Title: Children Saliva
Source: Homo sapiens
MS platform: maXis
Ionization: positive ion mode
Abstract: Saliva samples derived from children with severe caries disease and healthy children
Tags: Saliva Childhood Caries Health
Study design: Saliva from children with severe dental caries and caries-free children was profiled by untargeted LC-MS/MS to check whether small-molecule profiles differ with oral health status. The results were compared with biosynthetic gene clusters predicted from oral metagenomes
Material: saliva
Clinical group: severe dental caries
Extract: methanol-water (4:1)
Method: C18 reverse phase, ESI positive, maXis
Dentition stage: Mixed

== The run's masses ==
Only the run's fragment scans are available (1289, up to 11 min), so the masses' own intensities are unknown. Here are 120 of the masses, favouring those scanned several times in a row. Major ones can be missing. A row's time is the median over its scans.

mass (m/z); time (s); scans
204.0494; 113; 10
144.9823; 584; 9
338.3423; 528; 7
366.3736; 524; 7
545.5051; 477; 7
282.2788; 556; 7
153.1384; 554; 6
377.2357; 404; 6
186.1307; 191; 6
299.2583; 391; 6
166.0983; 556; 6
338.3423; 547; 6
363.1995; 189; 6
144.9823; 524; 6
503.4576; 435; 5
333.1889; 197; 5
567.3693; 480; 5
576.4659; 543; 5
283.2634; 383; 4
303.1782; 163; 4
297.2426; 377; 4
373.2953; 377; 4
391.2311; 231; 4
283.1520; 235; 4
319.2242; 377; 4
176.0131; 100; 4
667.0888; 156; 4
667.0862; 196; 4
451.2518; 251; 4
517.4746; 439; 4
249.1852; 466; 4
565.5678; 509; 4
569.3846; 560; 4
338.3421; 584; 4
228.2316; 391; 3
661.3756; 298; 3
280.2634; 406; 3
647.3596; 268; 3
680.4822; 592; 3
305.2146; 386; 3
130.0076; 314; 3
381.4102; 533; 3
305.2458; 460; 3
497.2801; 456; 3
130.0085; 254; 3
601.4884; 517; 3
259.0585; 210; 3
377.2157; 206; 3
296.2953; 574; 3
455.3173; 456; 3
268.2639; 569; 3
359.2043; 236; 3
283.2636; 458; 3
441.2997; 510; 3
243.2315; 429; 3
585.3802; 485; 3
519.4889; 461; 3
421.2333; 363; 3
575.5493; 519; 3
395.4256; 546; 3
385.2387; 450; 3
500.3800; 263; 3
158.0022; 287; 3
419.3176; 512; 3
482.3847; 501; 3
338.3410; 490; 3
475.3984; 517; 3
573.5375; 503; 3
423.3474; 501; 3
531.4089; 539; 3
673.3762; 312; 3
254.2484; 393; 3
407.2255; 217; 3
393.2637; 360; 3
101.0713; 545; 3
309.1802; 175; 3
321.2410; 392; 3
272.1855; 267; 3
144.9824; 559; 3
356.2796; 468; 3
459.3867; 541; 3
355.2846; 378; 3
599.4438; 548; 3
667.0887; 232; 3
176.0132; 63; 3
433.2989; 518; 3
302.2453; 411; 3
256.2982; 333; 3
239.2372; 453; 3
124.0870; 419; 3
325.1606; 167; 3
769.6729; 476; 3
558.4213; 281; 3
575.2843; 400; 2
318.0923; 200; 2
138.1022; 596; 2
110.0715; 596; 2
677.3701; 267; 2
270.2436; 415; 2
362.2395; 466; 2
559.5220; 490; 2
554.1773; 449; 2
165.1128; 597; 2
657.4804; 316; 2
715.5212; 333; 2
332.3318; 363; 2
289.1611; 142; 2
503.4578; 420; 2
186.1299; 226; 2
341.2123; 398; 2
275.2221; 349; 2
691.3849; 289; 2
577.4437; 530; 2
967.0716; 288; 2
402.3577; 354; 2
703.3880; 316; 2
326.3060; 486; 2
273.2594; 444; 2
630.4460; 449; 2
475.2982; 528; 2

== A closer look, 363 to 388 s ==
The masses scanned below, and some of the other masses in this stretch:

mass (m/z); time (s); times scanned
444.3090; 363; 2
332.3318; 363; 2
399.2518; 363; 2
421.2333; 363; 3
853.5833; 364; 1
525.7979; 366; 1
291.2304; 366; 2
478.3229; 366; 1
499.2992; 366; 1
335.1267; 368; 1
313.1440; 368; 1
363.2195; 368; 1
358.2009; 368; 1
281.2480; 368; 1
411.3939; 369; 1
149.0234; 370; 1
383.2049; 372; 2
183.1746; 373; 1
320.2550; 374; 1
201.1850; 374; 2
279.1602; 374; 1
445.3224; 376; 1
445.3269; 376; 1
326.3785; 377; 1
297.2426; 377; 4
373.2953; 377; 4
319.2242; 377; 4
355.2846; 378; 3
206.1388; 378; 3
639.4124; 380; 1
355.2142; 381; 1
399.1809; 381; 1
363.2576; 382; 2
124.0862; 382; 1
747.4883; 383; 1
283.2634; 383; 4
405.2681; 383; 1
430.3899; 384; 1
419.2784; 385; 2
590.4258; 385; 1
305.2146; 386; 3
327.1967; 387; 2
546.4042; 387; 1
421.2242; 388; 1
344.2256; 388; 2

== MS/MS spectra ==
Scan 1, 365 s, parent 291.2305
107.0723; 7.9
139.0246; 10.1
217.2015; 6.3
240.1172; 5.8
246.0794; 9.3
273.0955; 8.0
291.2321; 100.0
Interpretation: Ion formula probably C19H31O2+. This scan alone may not settle the call.

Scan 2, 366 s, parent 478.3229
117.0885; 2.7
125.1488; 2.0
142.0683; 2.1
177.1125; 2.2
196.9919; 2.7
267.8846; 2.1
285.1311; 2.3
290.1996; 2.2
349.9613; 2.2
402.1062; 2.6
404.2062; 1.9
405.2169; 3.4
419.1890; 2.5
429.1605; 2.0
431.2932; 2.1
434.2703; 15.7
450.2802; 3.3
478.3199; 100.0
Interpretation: Ion formula probably C33H40N3+. This scan alone may not settle the call.

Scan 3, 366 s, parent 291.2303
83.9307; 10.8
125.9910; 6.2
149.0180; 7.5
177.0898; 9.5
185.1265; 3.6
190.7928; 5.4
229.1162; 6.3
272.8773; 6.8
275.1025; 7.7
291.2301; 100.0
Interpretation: Ion formula probably C19H31O2+. This scan alone may not settle the call.

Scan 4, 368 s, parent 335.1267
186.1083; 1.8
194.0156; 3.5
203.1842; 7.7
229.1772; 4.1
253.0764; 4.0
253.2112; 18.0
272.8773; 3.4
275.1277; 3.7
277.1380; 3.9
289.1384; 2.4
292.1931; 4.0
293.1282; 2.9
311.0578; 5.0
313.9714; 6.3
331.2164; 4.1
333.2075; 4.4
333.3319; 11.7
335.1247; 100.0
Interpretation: Composition C19H20NaO4+; not identified further. This ion alone may not settle the call.

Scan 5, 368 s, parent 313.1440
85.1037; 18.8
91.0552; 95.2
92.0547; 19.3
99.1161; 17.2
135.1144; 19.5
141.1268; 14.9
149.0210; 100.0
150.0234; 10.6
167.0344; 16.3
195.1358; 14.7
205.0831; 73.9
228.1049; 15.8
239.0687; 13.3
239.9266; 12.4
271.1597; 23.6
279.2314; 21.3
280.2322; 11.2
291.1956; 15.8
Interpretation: Fragments: 239.0687 C15H11O3+, 167.0344 C8H7O4+, 99.1161 C7H15+, 91.0552 C7H7+. Composition C19H21O4+; not identified further. Some main peaks are unassigned, so the spectrum may be mixed.

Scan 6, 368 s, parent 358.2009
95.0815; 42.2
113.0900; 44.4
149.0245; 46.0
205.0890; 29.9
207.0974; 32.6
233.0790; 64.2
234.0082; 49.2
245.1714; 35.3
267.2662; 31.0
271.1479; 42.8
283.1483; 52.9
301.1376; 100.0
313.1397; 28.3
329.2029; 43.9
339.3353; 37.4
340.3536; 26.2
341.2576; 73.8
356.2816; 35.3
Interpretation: Ion formula probably C21H28NO4+. This scan alone may not settle the call. Some main peaks are unassigned, so the spectrum may be mixed.

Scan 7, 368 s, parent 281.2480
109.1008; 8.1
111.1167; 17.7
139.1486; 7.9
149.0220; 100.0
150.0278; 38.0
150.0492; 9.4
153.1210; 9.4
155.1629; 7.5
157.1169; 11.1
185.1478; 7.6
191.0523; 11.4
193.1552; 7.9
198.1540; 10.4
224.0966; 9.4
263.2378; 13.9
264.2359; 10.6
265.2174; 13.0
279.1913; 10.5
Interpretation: Neutral losses: H2O to 263.2378. Fragments: 263.2378 C18H31O+, 111.1167 C8H15+. Ion formula probably C18H33O2+. Some main peaks are unassigned, so the spectrum may be mixed.

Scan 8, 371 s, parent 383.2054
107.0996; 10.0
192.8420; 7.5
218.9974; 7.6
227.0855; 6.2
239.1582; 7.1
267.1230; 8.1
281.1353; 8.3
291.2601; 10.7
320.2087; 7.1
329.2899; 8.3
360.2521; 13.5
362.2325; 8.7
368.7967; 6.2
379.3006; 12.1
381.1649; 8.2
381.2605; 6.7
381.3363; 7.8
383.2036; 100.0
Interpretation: Composition C18H32NaO7+; not identified further. This ion alone may not settle the call.

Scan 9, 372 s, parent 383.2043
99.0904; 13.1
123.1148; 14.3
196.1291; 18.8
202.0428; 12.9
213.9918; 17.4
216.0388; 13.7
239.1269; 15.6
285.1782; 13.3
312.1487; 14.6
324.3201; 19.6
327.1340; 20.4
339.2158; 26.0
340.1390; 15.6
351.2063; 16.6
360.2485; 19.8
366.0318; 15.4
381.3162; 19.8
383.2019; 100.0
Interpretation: Composition C18H32NaO7+; not identified further. This ion alone may not settle the call. Some main peaks are unassigned, so the spectrum may be mixed.

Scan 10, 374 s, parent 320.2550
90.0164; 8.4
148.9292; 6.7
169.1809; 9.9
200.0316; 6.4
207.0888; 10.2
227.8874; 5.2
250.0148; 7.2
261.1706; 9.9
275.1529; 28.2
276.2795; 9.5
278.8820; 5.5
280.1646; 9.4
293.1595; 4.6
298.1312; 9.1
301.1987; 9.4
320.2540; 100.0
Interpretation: Composition C18H35NNaO2+; not identified further. This ion alone may not settle the call.

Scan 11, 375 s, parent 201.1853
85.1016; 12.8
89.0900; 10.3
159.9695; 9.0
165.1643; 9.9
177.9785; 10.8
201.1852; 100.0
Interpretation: Neutral losses: 2 H2O to 165.1643. Fragments: 165.1643 C12H21+, 85.1016 C6H13+. Composition C12H25O2+; not identified further.

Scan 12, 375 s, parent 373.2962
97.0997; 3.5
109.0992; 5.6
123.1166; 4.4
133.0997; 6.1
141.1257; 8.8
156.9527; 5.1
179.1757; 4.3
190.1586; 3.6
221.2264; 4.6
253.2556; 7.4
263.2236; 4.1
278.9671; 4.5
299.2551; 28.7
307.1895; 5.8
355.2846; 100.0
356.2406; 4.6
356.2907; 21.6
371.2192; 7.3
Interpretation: Neutral losses: H2O to 355.2846. Likely formula C21H40O5 ([M+H]+, ion C21H41O5+). This scan alone may not settle the call.

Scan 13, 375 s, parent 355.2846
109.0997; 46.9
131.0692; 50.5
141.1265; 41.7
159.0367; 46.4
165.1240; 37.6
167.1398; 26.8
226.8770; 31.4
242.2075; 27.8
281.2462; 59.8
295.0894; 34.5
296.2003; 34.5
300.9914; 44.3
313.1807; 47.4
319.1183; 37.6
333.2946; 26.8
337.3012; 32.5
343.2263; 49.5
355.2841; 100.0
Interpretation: Assigned ions: 281.2462 C18H33O2+, 141.1265 C9H17O+, 131.0692 C6H11O3+. Ion formula probably C21H39O4+. Some main peaks are unassigned, so the spectrum may be mixed.

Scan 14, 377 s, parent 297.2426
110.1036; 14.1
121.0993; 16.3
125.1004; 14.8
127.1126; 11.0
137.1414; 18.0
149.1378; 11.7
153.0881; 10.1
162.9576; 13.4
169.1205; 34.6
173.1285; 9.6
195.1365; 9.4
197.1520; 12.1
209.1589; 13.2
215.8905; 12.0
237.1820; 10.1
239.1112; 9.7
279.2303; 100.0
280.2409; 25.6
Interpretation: Neutral losses: H2O to 279.2303. Assigned product ions: 279.2303 C18H31O2+, 195.1365 C12H19O2+, 127.1126 C8H15O+. Likely formula C18H32O3 ([M+H]+, ion C18H33O3+).

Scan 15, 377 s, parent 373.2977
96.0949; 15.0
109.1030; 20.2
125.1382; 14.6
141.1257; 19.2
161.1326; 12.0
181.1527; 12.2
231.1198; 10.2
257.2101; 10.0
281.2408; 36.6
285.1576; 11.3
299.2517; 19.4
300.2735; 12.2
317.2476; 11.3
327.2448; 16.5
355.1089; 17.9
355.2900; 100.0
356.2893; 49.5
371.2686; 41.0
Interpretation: Composition C21H41O5+; not identified further. This scan alone may not settle the call. Some main peaks are unassigned, so the spectrum may be mixed.

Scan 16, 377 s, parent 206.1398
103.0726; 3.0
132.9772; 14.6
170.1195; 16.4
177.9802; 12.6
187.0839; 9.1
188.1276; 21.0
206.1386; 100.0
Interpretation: Likely formula C9H19NO4 ([M+H]+, ion C9H20NO4+).

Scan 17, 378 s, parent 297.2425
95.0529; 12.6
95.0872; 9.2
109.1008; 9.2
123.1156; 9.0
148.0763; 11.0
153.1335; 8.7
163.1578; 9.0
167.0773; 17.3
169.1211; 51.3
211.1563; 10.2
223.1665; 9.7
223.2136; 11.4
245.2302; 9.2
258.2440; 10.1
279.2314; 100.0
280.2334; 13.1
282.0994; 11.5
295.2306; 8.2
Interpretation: Neutral losses: H2O to 279.2314. Fragment formulas: 279.2314 C18H31O2+, 169.1211 C10H17O2+. Likely formula C18H32O3 ([M+H]+, ion C18H33O3+).

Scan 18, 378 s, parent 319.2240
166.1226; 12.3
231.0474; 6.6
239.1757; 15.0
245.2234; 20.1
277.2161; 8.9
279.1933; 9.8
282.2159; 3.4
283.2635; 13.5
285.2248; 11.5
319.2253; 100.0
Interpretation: Comes out with scan 14, and together they fit one molecule, C18H32O3, as [M+H]+ there and [M+Na]+ here. So this ion is probably C18H32NaO3+.

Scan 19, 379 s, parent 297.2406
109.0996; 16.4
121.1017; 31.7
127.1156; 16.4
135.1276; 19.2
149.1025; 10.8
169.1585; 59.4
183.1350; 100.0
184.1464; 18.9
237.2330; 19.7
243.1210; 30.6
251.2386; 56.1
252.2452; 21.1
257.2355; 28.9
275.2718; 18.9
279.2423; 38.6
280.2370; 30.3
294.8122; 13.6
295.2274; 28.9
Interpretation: Composition C18H33O3+; not identified further. This scan alone may not settle the call. Some main peaks are unassigned, so the spectrum may be mixed.

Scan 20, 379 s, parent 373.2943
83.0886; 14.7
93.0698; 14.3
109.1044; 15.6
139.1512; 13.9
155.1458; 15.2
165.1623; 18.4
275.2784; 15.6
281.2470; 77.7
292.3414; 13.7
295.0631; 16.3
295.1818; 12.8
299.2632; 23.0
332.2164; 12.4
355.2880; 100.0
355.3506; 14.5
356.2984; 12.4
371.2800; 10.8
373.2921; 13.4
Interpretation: Ion formula probably C21H41O5+.

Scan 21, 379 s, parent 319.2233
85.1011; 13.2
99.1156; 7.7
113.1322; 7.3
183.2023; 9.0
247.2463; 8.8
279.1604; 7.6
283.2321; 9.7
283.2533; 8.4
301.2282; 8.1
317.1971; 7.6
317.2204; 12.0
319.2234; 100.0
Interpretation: Elutes with scan 14, and together they fit one molecule, C18H32O3, as [M+H]+ there and [M+Na]+ here. So this ion is probably C18H32NaO3+.

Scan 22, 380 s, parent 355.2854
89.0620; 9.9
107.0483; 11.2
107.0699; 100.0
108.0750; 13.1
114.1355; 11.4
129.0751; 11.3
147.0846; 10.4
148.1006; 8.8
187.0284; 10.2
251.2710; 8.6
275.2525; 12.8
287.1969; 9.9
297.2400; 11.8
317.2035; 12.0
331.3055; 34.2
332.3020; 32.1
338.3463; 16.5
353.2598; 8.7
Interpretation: Assigned product ions: 107.0699 C4H11O3+, 107.0483 C7H7O+. Ion formula probably C21H39O4+. Some main peaks are unassigned, so the spectrum may be mixed.

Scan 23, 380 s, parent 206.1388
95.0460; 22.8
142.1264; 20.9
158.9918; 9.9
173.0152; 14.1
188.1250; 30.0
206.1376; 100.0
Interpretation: Ion formula probably C9H20NO4+. This scan alone may not settle the call.

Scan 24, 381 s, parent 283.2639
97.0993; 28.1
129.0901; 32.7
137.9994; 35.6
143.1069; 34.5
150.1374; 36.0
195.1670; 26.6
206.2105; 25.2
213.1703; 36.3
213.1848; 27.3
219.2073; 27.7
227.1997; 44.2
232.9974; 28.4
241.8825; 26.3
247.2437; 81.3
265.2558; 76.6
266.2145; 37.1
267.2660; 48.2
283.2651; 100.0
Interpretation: Neutral losses: C4H8 to 227.1997. Peaks explained: 227.1997 C14H27O2+, 213.1848 C13H25O2+, 143.1069 C8H15O2+, 129.0901 C7H13O2+. Likely formula C18H34O2 ([M+H]+, ion C18H35O2+).

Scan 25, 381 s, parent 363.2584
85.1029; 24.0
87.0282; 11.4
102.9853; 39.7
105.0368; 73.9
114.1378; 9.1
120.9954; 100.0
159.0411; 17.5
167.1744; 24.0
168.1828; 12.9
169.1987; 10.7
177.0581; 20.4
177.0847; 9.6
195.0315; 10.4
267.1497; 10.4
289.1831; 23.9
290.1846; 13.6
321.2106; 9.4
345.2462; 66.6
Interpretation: Neutral losses: H2O to 345.2462. Ranked ion formulas (unconfirmed): C19H39O4S+, score 0.09. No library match.

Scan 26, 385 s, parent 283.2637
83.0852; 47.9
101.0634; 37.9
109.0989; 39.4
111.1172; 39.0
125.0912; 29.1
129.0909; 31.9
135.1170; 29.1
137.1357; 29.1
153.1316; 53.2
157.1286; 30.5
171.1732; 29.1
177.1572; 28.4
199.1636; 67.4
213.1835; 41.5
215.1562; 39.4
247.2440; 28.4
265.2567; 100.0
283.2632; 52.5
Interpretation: Assigned product ions: 213.1835 C13H25O2+, 111.1172 C8H15+, 83.0852 C6H11+. Composition C18H35O2+; not identified further. Some main peaks are unassigned, so the spectrum may be mixed.

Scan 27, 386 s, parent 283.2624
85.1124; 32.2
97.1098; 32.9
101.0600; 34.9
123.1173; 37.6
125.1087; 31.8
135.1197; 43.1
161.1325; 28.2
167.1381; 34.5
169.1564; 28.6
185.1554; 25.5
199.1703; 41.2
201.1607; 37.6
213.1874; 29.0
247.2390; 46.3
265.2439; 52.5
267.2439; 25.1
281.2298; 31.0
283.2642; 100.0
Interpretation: Composition C18H35O2+; not identified further. This scan alone may not settle the call. Some main peaks are unassigned, so the spectrum may be mixed.

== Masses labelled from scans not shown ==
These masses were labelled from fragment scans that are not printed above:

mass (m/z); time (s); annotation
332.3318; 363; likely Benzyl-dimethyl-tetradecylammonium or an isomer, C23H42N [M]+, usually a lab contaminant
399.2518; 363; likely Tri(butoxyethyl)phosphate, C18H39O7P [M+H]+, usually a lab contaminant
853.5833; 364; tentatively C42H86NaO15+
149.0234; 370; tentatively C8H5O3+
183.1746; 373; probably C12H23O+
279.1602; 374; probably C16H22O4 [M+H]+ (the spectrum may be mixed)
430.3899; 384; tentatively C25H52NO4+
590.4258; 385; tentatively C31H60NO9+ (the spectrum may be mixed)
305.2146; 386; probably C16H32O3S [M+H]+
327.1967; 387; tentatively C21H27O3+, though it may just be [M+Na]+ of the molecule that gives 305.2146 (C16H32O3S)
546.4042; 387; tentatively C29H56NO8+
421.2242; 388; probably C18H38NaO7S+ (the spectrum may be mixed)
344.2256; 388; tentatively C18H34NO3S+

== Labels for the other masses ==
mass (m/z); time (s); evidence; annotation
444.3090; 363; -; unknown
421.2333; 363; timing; probably [M+Na]+ of the molecule that gives 399.2518 (likely Tri(butoxyethyl)phosphate), usually a lab contaminant
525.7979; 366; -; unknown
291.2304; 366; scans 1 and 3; tentatively C19H31O2+
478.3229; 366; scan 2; tentatively C33H40N3+
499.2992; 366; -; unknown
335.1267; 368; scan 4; probably C19H20NaO4+
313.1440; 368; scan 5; probably C19H21O4+ (the spectrum may be mixed)
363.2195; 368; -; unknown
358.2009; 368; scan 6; tentatively C21H28NO4+ (the spectrum may be mixed)
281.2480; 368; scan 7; tentatively C18H33O2+ (the spectrum may be mixed)
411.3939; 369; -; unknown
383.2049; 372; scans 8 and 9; probably C18H32NaO7+
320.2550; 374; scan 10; probably C18H35NNaO2+
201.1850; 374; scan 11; probably C12H25O2+
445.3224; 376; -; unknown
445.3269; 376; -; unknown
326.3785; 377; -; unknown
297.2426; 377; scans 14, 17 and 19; probably C18H32O3 [M+H]+
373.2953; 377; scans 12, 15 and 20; probably C21H40O5 [M+H]+
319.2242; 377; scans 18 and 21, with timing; probably [M+Na]+ of the molecule that gives 297.2426 (C18H32O3)
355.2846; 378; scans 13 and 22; tentatively C21H39O4+ (the spectrum may be mixed)
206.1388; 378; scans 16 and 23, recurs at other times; probably C9H19NO4 [M+H]+ (perhaps background, or a peak's tail)
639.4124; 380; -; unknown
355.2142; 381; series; likely an ethoxylated polymer, one of a series with steps of C2H4O
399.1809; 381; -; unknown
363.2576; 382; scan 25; unknown
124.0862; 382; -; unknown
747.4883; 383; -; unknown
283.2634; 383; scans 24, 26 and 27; probably C18H34O2 [M+H]+
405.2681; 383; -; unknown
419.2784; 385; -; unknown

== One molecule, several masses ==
- At 363 s, 2 masses probably come from one molecule, likely Tri(butoxyethyl)phosphate (C18H39O7P), usually a lab contaminant: 399.2518 [M+H]+ and 421.2333 [M+Na]+.
- At 377 s, 2 masses probably come from one molecule, C18H32O3: 297.2426 [M+H]+ and 319.2242 [M+Na]+.